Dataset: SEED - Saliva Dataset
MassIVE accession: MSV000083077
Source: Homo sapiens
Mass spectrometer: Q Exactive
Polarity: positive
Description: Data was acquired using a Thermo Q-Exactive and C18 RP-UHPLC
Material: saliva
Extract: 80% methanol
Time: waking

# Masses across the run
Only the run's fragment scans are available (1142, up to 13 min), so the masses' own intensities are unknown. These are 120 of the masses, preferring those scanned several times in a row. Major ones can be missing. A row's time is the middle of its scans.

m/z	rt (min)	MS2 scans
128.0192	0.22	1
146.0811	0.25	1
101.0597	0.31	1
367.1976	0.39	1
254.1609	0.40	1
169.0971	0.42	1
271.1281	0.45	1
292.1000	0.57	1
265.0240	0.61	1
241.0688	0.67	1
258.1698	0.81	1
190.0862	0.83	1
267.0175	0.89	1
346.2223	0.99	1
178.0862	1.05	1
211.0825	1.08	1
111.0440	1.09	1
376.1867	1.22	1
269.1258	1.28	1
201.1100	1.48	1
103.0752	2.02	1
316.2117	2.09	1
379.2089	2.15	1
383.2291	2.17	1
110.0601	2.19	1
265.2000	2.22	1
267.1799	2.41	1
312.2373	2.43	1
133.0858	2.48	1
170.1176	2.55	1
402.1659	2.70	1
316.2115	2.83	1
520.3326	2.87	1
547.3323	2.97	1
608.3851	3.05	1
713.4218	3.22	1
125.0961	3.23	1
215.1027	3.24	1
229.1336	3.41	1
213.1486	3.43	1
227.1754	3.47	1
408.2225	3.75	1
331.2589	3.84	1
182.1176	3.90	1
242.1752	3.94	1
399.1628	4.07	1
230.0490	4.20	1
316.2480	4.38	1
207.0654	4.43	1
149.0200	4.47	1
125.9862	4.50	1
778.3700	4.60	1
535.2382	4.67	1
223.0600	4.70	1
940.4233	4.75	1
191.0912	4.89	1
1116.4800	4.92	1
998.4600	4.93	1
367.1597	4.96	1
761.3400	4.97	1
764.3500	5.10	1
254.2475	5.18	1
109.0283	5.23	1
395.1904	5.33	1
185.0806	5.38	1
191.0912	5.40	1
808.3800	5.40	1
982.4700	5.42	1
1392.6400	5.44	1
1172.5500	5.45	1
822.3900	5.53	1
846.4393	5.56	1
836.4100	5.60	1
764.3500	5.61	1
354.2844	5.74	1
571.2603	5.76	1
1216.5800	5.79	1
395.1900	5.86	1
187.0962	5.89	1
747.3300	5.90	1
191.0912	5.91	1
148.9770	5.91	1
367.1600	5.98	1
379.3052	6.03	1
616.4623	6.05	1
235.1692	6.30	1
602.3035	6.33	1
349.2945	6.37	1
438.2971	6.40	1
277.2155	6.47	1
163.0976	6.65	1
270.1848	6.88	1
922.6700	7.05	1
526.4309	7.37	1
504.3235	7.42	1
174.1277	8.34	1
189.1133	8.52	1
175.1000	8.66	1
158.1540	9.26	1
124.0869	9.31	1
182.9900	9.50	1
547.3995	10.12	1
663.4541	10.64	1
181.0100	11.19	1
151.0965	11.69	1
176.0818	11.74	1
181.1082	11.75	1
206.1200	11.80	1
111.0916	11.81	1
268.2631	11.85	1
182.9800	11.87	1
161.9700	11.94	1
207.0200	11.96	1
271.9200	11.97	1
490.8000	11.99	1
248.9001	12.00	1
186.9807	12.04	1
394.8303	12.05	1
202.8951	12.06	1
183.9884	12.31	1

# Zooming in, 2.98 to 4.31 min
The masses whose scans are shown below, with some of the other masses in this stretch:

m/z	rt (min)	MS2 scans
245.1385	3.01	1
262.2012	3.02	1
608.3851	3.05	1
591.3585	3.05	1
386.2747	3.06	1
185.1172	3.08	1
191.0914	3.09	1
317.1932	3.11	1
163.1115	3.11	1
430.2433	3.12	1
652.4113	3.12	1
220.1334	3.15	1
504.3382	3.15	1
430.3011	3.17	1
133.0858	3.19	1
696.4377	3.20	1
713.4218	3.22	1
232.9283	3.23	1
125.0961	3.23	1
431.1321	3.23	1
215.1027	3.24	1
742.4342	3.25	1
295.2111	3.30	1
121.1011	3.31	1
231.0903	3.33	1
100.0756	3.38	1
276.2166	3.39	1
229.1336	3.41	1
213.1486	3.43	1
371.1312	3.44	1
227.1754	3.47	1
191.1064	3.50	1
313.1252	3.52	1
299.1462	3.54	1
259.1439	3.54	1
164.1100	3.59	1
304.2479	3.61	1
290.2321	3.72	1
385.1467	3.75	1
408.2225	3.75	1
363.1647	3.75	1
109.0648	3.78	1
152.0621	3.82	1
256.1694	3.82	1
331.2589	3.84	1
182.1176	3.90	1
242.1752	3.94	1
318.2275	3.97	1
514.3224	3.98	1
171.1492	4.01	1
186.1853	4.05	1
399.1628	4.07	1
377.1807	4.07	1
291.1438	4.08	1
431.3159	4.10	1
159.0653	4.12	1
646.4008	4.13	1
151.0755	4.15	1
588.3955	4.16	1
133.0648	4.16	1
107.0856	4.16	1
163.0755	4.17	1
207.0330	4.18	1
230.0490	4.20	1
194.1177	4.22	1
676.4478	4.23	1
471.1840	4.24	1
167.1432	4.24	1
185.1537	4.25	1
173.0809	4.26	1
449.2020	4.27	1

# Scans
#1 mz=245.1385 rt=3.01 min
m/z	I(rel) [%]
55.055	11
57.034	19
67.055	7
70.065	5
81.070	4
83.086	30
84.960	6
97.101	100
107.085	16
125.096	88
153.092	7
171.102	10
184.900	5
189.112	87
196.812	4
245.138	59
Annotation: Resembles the [M+H]+ spectrum of Diethyl 2-methyl-3-oxosuccinate (CCOC(=O)C(=O)C(C)C(=O)OCC, m/z 203.0914); the precursor differs by +C3H6. Ion C12H21O5+, neutral C12H20O5. The formula is firmer than the structure.
Annotated peaks: m/z 245.138 precursor; m/z 189.112 C9H17O4+; m/z 171.102 C9H15O3+; m/z 153.092 C9H13O2+; m/z 125.096 C8H13O+; m/z 107.085 C8H11+; m/z 97.101 C7H13+; m/z 83.086 C6H11+; m/z 81.070 C6H9+; m/z 67.055 C5H7+; m/z 57.034 C3H5O+; m/z 55.055 C4H7+

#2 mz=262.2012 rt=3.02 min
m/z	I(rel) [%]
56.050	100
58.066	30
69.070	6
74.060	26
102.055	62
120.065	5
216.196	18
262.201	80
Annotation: C13H28NO4+; most likely C13H27NO4 as [M+H]+. No structure assigned. Class: Carboxylic acids and derivatives.
Structure candidates for C13H27NO4 [M+H]+, most likely first: NC(CCOCCCCCCCCCO)C(=O)O (in silico), p=0.10; none of these, p=0.90
Annotated peaks: m/z 262.201 precursor; m/z 216.196 C12H26NO2+; m/z 120.065 C4H10NO3+; m/z 102.055 C4H8NO2+; m/z 74.060 C3H8NO+; m/z 69.070 C5H9+; m/z 58.066 C3H8N+; m/z 56.050 C3H6N+

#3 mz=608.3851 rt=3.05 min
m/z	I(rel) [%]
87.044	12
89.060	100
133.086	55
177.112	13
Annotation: Formula C26H54O14, ion [M+NH4]+. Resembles HO-PEG13-OH (OCCOCCOCCOCCOCCOCCOCCOCCOCCOCCOCCOCCOCCO) but not peak for peak; possibly an isomer.
Annotated peaks: m/z 177.112 C8H17O4+; m/z 133.086 C6H13O3+; m/z 89.060 C4H9O2+; m/z 87.044 C4H7O2+

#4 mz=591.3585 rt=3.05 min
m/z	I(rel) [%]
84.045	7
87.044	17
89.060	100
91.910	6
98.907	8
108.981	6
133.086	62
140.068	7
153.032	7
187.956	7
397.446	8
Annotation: Appears at about the same time as scan 3, and together they fit one molecule, C26H54O14, as [M+NH4]+ there and [M+H]+ here. C26H54O14, seen as [M+H]+; assigned to HO-PEG13-OH, OCCOCCOCCOCCOCCOCCOCCOCCOCCOCCOCCOCCOCCO. Class: Organooxygen compounds.
Structure candidates for C26H54O14 [M+H]+, most likely first: HO-PEG13-OH, OCCOCCOCCOCCOCCOCCOCCOCCOCCOCCOCCOCCOCCO, p=0.93; none of these, p=0.07
Annotated peaks: m/z 133.086 C6H13O3+ from *CCOCCOCCO; m/z 89.060 C4H9O2+ from *CCOCCO; m/z 87.044 C4H7O2+

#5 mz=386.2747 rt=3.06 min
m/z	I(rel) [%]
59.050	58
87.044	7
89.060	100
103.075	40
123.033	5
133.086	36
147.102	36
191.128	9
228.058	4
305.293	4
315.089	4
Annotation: C17H40NO8+; most likely C17H36O8 as [M+NH4]+. No structure assigned. Class: Organooxygen compounds.
Annotated peaks: m/z 191.128 C9H19O4+; m/z 147.102 C7H15O3+; m/z 133.086 C6H13O3+; m/z 103.075 C5H11O2+; m/z 89.060 C4H9O2+; m/z 87.044 C4H7O2+; m/z 59.050 C3H7O+

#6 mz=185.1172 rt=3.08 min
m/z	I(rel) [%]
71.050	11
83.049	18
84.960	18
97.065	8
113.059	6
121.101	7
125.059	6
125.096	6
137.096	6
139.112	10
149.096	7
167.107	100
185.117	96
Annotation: The ion is C10H17O3+.
Annotated peaks: m/z 185.117 precursor; m/z 167.107 C10H15O2+; m/z 149.096 C10H13O+; m/z 139.112 C9H15O+; m/z 137.096 C9H13O+; m/z 125.096 C8H13O+; m/z 125.059 C7H9O2+; m/z 121.101 C9H13+; m/z 113.059 C6H9O2+; m/z 97.065 C6H9O+; m/z 83.049 C5H7O+; m/z 71.050 C4H7O+

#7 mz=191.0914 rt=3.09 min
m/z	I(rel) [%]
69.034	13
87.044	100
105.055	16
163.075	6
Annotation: C8H15O5+; most likely C8H14O5 as [M+H]+. No structure assigned.
Structure candidates for C8H14O5 [M+H]+, most likely first: CC(O)CC(=O)OC(C)CC(=O)O, p=0.26; none of these, p=0.74
Annotated peaks: m/z 105.055 C4H9O3+; m/z 87.044 C4H7O2+; m/z 69.034 C4H5O+

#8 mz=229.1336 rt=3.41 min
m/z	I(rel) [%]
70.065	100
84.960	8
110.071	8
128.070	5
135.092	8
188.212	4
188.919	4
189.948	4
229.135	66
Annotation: C14H17N2O+; most likely C14H16N2O as [M+H]+. No structure assigned.
Annotated peaks: m/z 229.135 precursor; m/z 135.092 C8H11N2+; m/z 70.065 C4H8N+

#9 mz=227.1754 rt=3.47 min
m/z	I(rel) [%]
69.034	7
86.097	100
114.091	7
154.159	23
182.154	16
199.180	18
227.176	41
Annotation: [M+H]+ of C12H22N2O2; a weak lead is Cyclo(L-leucyl-leucyl), CC(C)CC1NC(=O)C(CC(C)C)NC1=O or something close to it. Class: Carboxylic acids and derivatives.
Annotated peaks: m/z 227.176 precursor; m/z 199.180 C11H23N2O+; m/z 182.154 C11H20NO+; m/z 154.159 C10H20N+; m/z 114.091 C6H12NO+; m/z 86.097 C5H12N+; m/z 69.034 C4H5O+

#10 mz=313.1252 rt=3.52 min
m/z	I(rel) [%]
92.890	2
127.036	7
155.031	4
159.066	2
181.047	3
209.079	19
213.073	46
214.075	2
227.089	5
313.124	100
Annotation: C13H22NaO7+; most likely C13H22O7 as [M+Na]+. No structure assigned.
Structure candidates for C13H22O7 [M+Na]+, most likely first: COC(=O)CC(C)OC(=O)CC(C)OC(=O)CC(C)O, p=0.13; none of these, p=0.87
Annotated peaks: m/z 313.124 precursor; m/z 227.089 C9H16NaO5+; m/z 213.073 C8H14NaO5+; m/z 209.079 C9H14NaO4+; m/z 181.047 C7H10NaO4+; m/z 159.066 C7H11O4+; m/z 155.031 C5H8NaO4+; m/z 127.036 C4H8NaO3+

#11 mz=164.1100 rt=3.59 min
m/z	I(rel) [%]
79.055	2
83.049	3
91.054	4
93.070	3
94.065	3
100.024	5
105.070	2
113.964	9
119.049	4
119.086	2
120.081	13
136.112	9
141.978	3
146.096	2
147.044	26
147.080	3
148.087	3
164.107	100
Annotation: No annotation.

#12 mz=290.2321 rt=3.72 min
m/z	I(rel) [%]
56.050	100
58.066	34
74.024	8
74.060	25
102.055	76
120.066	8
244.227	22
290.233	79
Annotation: C15H32NO4+; most likely C15H31NO4 as [M+H]+. No structure assigned.
Annotated peaks: m/z 290.233 precursor; m/z 244.227 C14H30NO2+; m/z 120.066 C4H10NO3+; m/z 102.055 C4H8NO2+; m/z 74.060 C3H8NO+; m/z 74.024 C2H4NO2+; m/z 58.066 C3H8N+; m/z 56.050 C3H6N+

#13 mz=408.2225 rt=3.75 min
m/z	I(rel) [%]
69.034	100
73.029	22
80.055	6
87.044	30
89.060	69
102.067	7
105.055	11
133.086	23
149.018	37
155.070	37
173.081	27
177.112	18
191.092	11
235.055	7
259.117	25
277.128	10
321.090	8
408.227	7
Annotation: Tentative composition C18H34NO9+. The call may need more than this one scan.
Annotated peaks: m/z 408.227 precursor; m/z 277.128 C12H21O7+; m/z 259.117 C12H19O6+; m/z 191.092 C8H15O5+; m/z 177.112 C8H17O4+; m/z 173.081 C8H13O4+; m/z 155.070 C8H11O3+; m/z 133.086 C6H13O3+; m/z 105.055 C4H9O3+; m/z 89.060 C4H9O2+; m/z 87.044 C4H7O2+; m/z 73.029 C3H5O2+; m/z 69.034 C4H5O+

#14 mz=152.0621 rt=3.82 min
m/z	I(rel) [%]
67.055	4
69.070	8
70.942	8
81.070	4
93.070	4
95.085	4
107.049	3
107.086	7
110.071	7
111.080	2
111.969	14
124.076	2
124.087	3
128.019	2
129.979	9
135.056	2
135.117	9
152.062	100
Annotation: Not annotated.

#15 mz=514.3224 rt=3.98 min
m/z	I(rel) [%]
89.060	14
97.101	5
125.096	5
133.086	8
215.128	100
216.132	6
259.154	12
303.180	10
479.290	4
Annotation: C23H48NO11+; most likely C23H44O11 as [M+NH4]+. No structure assigned.
Structure candidates for C23H44O11 [M+NH4]+, most likely first: O=C(O)CCCCCCCC(=O)OCCOCCOCCOCCOCCOCCOCCO (in silico), p=0.15; O=C(CCCCCCCC(=O)OCCOCCOCCOCCO)OCCOCCOCCO (in silico), p=0.07; none of these, p=0.78
Annotated peaks: m/z 259.154 C13H23O5+; m/z 215.128 C11H19O4+; m/z 133.086 C6H13O3+; m/z 125.096 C8H13O+; m/z 97.101 C7H13+; m/z 89.060 C4H9O2+

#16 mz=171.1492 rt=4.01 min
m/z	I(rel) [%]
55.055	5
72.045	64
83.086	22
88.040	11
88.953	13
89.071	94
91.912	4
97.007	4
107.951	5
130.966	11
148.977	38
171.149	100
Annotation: C9H19N2O+; most likely C9H18N2O as [M+H]+. No structure assigned.
Structure candidates for C9H18N2O [M+H]+, most likely first: 3-Cyclohexyl-1,1-dimethylurea, CN(C)C(=O)NC1CCCCC1, p=0.49; none of these, p=0.51
Annotated peaks: m/z 171.149 precursor; m/z 89.071 C3H9N2O+; m/z 83.086 C6H11+; m/z 72.045 C3H6NO+; m/z 55.055 C4H7+

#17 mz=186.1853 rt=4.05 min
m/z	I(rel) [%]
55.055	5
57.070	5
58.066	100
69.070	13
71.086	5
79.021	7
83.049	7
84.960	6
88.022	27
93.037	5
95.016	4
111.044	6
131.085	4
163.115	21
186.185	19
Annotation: The ion is C11H24NO+. Possibly formed in the source.
Annotated peaks: m/z 186.185 precursor; m/z 83.049 C5H7O+; m/z 71.086 C5H11+; m/z 69.070 C5H9+; m/z 58.066 C3H8N+; m/z 57.070 C4H9+; m/z 55.055 C4H7+

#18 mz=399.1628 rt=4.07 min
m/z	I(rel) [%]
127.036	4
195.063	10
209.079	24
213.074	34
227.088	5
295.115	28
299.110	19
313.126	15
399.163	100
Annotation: C17H28NaO9+; most likely C17H28O9 as [M+Na]+. No structure assigned. Class: Carboxylic acids and derivatives.
Structure candidates for C17H28O9 [M+Na]+, most likely first: COC(=O)CC(C)OC(=O)CC(C)OC(=O)CC(C)OC(=O)CC(C)O (in silico), p=0.20; none of these, p=0.80
Annotated peaks: m/z 399.163 precursor; m/z 313.126 C13H22NaO7+; m/z 299.110 C12H20NaO7+; m/z 295.115 C13H20NaO6+; m/z 227.088 C9H16NaO5+; m/z 213.074 C8H14NaO5+; m/z 209.079 C9H14NaO4+; m/z 195.063 C8H12NaO4+; m/z 127.036 C4H8NaO3+

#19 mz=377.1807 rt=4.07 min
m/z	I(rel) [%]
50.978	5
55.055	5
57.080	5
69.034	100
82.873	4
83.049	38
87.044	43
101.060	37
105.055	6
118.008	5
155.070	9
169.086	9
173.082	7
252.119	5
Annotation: Appears at about the same time as scan 18, and the two masses fit one molecule, C17H28O9, as [M+Na]+ there and [M+H]+ here. That would make the ion C17H29O9+.
Structure candidates for C17H28O9 [M+H]+, most likely first: COC(=O)CC(C)OC(=O)CC(C)OC(=O)CC(C)OC(=O)CC(C)O (in silico), p=0.15; COC(C)CC(=O)OC(C)CC(=O)OC(C)CC(=O)OC(C)CC(=O)O (in silico), p=0.03; none of these, p=0.82
Annotated peaks: m/z 173.082 C8H13O4+; m/z 169.086 C9H13O3+; m/z 155.070 C8H11O3+; m/z 105.055 C4H9O3+; m/z 101.060 C5H9O2+; m/z 87.044 C4H7O2+; m/z 83.049 C5H7O+; m/z 69.034 C4H5O+; m/z 55.055 C4H7+

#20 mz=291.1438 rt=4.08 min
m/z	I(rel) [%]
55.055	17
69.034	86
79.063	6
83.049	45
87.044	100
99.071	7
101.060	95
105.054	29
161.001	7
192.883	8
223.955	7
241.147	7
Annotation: C13H23O7+; most likely C13H22O7 as [M+H]+. No structure assigned.
Annotated peaks: m/z 105.054 C4H9O3+; m/z 101.060 C5H9O2+; m/z 87.044 C4H7O2+; m/z 83.049 C5H7O+; m/z 69.034 C4H5O+; m/z 55.055 C4H7+

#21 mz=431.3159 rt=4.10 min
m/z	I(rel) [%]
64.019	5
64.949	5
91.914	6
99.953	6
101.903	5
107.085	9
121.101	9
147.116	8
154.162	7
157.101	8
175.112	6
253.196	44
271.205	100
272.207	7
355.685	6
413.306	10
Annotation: C27H43O4+; most likely C27H42O4 as [M+H]+. No structure assigned. Class: Steroids and steroid derivatives.
Structure candidates for C27H42O4 [M+H]+, most likely first: Nuatigenin, CC1C2C(CC3C4CC=C5CC(O)CCC5(C)C4CCC32C)OC12CCC(C)(CO)O2, p=0.07; Isonarthogenin, CC1C2C(CC3C4CC=C5CC(O)CCC5(C)C4CCC32C)OC12CCC(CO)CO2, p=0.07; CC1C2C(CC3C4CCC5CC(O)CCC5(C)C4C=CC32C)OC12CCC(C)(O)CO2, p=0.07; CC1COC2(OC3CC4C5CC=C6CC(O)CCC6(C)C5CCC4(C)C3C2C)C(O)C1, p=0.05; CC1C2C(CC3C4CC=C5CC(O)CCC5(C)C4CCC32C)OC12CC(C)(CO)CO2, p=0.04; none of these, p=0.70
Annotated peaks: m/z 413.306 C27H41O3+; m/z 271.205 C19H27O+; m/z 253.196 C19H25+; m/z 175.112 C12H15O+; m/z 157.101 C12H13+; m/z 147.116 C11H15+; m/z 121.101 C9H13+; m/z 107.085 C8H11+

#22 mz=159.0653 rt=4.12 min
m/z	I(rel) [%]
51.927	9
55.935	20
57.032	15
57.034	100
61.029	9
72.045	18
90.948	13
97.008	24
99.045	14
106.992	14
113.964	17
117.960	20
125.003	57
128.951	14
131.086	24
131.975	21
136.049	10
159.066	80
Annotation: C7H11O4+; most likely C7H10O4 as [M+H]+. No structure assigned.

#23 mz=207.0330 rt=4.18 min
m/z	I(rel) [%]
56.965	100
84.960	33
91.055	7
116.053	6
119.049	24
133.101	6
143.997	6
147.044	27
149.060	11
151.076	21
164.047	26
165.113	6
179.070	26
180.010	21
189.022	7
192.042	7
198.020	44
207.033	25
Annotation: Reads as calcium adduct ion (CaC9H11O3+).

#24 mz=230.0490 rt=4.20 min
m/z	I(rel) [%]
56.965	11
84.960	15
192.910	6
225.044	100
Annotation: Reads as siloxane background ion.

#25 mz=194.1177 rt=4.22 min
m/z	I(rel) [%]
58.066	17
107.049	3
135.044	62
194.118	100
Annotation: [M]+ of C11H16NO2; best candidate, uncertain: (4-carboxyphenyl)methyl-trimethylazanium, C[N+](C)(C)Cc1ccc(C(=O)O)cc1.
Structure candidates for C11H16NO2 [M]+, most likely first: (4-carboxyphenyl)methyl-trimethylazanium, C[N+](C)(C)Cc1ccc(C(=O)O)cc1, p=0.58; (3-carboxyphenyl)methyl-trimethylazanium, C[N+](C)(C)Cc1cccc(C(=O)O)c1, p=0.06; none of these, p=0.36
Annotated peaks: m/z 194.118 precursor; m/z 135.044 C8H7O2+; m/z 107.049 C7H7O+; m/z 58.066 C3H8N+

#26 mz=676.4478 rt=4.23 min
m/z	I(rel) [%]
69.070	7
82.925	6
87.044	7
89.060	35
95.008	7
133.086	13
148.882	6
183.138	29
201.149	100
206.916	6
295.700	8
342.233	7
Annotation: Candidate ion formulas, none certain: C31H66NO14+, score 0.57. If right, neutral C31H62O14, [M+NH4]+. If C31H66NO14+: fragment formulas: 201.149 C11H21O3+, 183.138 C11H19O2+, 133.086 C6H13O3+, 89.060 C4H9O2+, 87.044 C4H7O2+, 69.070 C5H9+.

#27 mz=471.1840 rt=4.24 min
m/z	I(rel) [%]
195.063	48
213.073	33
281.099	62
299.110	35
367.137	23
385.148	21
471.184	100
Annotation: Likely CC(O)CC(=O)OC(C)CC(=O)OC(C)CC(=O)OC(C)CC(=O)OC(C)CC(=O)O (C20H32O11, [M+Na]+). Class: Carboxylic acids and derivatives.
Structure candidates for C20H32O11 [M+Na]+, most likely first: CC(O)CC(=O)OC(C)CC(=O)OC(C)CC(=O)OC(C)CC(=O)OC(C)CC(=O)O, p=0.78; none of these, p=0.22
Annotated peaks: m/z 471.184 precursor; m/z 367.137 C16H24NaO8+; m/z 299.110 C12H20NaO7+; m/z 281.099 C12H18NaO6+; m/z 213.073 C8H14NaO5+; m/z 195.063 C8H12NaO4+

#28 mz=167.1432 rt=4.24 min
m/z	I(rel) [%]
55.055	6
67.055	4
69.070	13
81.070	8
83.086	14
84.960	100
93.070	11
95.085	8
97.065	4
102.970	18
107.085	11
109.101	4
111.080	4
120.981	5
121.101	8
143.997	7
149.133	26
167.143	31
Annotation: The ion is C11H19O+. Much of the strong signal is not assigned to this ion.

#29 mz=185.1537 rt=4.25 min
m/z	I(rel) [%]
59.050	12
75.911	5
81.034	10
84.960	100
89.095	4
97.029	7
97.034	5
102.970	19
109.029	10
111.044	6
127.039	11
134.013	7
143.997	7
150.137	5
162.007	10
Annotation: The ion is C11H21O2+. A better scan would help confirm this. Much of the strong signal is not assigned to this ion.

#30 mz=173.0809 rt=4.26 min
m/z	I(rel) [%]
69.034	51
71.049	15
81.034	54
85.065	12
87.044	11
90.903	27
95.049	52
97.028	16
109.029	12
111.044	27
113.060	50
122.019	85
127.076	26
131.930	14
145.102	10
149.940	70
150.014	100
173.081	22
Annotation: Tentative composition C8H13O4+.
Annotated peaks: m/z 173.081 precursor; m/z 127.076 C7H11O2+; m/z 113.060 C6H9O2+; m/z 111.044 C6H7O2+; m/z 109.029 C6H5O2+; m/z 97.028 C5H5O2+; m/z 95.049 C6H7O+; m/z 87.044 C4H7O2+; m/z 85.065 C5H9O+; m/z 81.034 C5H5O+; m/z 71.049 C4H7O+; m/z 69.034 C4H5O+

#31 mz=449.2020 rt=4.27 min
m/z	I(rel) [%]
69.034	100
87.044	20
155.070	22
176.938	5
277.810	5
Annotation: Comes out with scan 27, and the two masses fit one molecule, C20H32O11, as [M+Na]+ there and [M+H]+ here. Likely CC(O)CC(=O)OC(C)CC(=O)OC(C)CC(=O)OC(C)CC(=O)OC(C)CC(=O)O (C20H32O11, [M+H]+). Class: Carboxylic acids and derivatives.
Structure candidates for C20H32O11 [M+H]+, most likely first: CC(O)CC(=O)OC(C)CC(=O)OC(C)CC(=O)OC(C)CC(=O)OC(C)CC(=O)O, p=0.76; none of these, p=0.24
Annotated peaks: m/z 155.070 C8H11O3+; m/z 87.044 C4H7O2+; m/z 69.034 C4H5O+

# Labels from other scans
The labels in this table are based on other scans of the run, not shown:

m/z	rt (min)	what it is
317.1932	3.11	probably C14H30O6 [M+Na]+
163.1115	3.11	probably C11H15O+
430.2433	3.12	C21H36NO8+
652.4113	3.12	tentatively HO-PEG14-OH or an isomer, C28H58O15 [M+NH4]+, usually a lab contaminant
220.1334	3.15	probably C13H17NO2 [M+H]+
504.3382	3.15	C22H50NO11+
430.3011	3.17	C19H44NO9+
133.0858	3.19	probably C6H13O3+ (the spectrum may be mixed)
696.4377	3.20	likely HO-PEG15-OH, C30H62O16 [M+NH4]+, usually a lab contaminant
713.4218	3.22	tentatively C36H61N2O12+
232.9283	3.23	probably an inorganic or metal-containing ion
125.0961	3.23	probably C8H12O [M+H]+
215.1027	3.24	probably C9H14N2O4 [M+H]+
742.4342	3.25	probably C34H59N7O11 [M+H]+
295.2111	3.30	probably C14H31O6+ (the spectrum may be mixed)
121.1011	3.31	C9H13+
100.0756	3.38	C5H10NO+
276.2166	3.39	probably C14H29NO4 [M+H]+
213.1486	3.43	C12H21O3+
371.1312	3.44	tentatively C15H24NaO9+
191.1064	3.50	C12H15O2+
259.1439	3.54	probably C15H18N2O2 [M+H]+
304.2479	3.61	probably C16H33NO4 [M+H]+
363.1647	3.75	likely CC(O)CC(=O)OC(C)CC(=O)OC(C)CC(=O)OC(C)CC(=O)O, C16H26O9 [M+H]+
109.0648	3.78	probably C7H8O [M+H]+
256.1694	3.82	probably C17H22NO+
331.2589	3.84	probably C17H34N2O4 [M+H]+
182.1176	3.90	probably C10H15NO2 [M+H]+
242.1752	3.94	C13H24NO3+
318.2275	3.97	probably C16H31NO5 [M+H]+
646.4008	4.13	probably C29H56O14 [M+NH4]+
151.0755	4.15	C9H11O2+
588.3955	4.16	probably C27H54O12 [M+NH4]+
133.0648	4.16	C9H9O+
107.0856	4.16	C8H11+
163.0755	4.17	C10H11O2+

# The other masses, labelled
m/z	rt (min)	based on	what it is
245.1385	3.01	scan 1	probably C12H20O5 [M+H]+
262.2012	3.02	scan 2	probably C13H27NO4 [M+H]+
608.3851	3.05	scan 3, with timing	probably [M+NH4]+ of the molecule that gives 591.3585 (HO-PEG13-OH), usually a lab contaminant
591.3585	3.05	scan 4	HO-PEG13-OH, C26H54O14 [M+H]+, usually a lab contaminant
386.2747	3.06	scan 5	probably C17H36O8 [M+NH4]+
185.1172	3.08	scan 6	C10H17O3+
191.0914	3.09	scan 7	probably C8H14O5 [M+H]+
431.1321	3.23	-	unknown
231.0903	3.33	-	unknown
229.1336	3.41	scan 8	probably C14H16N2O [M+H]+
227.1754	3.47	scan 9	tentatively Cyclo(L-leucyl-leucyl) or an isomer, C12H22N2O2 [M+H]+
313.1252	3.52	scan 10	probably C13H22O7 [M+Na]+
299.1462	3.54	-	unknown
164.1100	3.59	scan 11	unknown
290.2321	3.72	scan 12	probably C15H31NO4 [M+H]+
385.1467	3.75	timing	probably [M+Na]+ of the molecule that gives 363.1647 (C16H26O9)
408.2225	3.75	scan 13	tentatively C18H34NO9+
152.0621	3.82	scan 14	unknown
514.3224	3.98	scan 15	probably C23H44O11 [M+NH4]+
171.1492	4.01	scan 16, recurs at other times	probably C9H18N2O [M+H]+ (perhaps background, or a peak's tail)
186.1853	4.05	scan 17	C11H24NO+
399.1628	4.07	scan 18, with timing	probably [M+Na]+ of the molecule that gives 377.1807 (C17H28O9)
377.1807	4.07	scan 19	probably C17H28O9 [M+H]+
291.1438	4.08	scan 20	probably C13H22O7 [M+H]+
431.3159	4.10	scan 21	probably C27H42O4 [M+H]+
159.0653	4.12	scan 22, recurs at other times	probably C7H10O4 [M+H]+ (perhaps background, or a peak's tail)
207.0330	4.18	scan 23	probably a calcium adduct ion
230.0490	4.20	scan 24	probably a siloxane background ion
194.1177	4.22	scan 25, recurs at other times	tentatively (4-carboxyphenyl)methyl-trimethylazanium, C11H16NO2 [M]+, usually a lab contaminant (perhaps background, or a peak's tail)
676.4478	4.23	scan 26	unknown
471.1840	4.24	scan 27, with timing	probably [M+Na]+ of the molecule that gives 449.2020 (C20H32O11)
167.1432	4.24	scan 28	probably C11H19O+ (the spectrum may be mixed)
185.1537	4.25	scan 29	probably C11H21O2+ (the spectrum may be mixed)
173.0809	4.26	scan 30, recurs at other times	tentatively C8H13O4+ (perhaps background, or a peak's tail)
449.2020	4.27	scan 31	likely CC(O)CC(=O)OC(C)CC(=O)OC(C)CC(=O)OC(C)CC(=O)OC(C)CC(=O)O, C20H32O11 [M+H]+

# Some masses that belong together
- At 3.05 min, 2 masses probably come from one molecule, HO-PEG13-OH (C26H54O14), usually a lab contaminant: 591.3585 [M+H]+ and 608.3851 [M+NH4]+.
- At 3.75 min, 2 masses probably come from one molecule, likely CC(O)CC(=O)OC(C)CC(=O)OC(C)CC(=O)OC(C)CC(=O)O (C16H26O9): 363.1647 [M+H]+ and 385.1467 [M+Na]+.
- At 4.07 min, 2 masses probably come from one molecule, C17H28O9: 377.1807 [M+H]+ and 399.1628 [M+Na]+.
- At 4.27 min, 2 masses probably come from one molecule, likely CC(O)CC(=O)OC(C)CC(=O)OC(C)CC(=O)OC(C)CC(=O)OC(C)CC(=O)O (C20H32O11): 449.2020 [M+H]+ and 471.1840 [M+Na]+.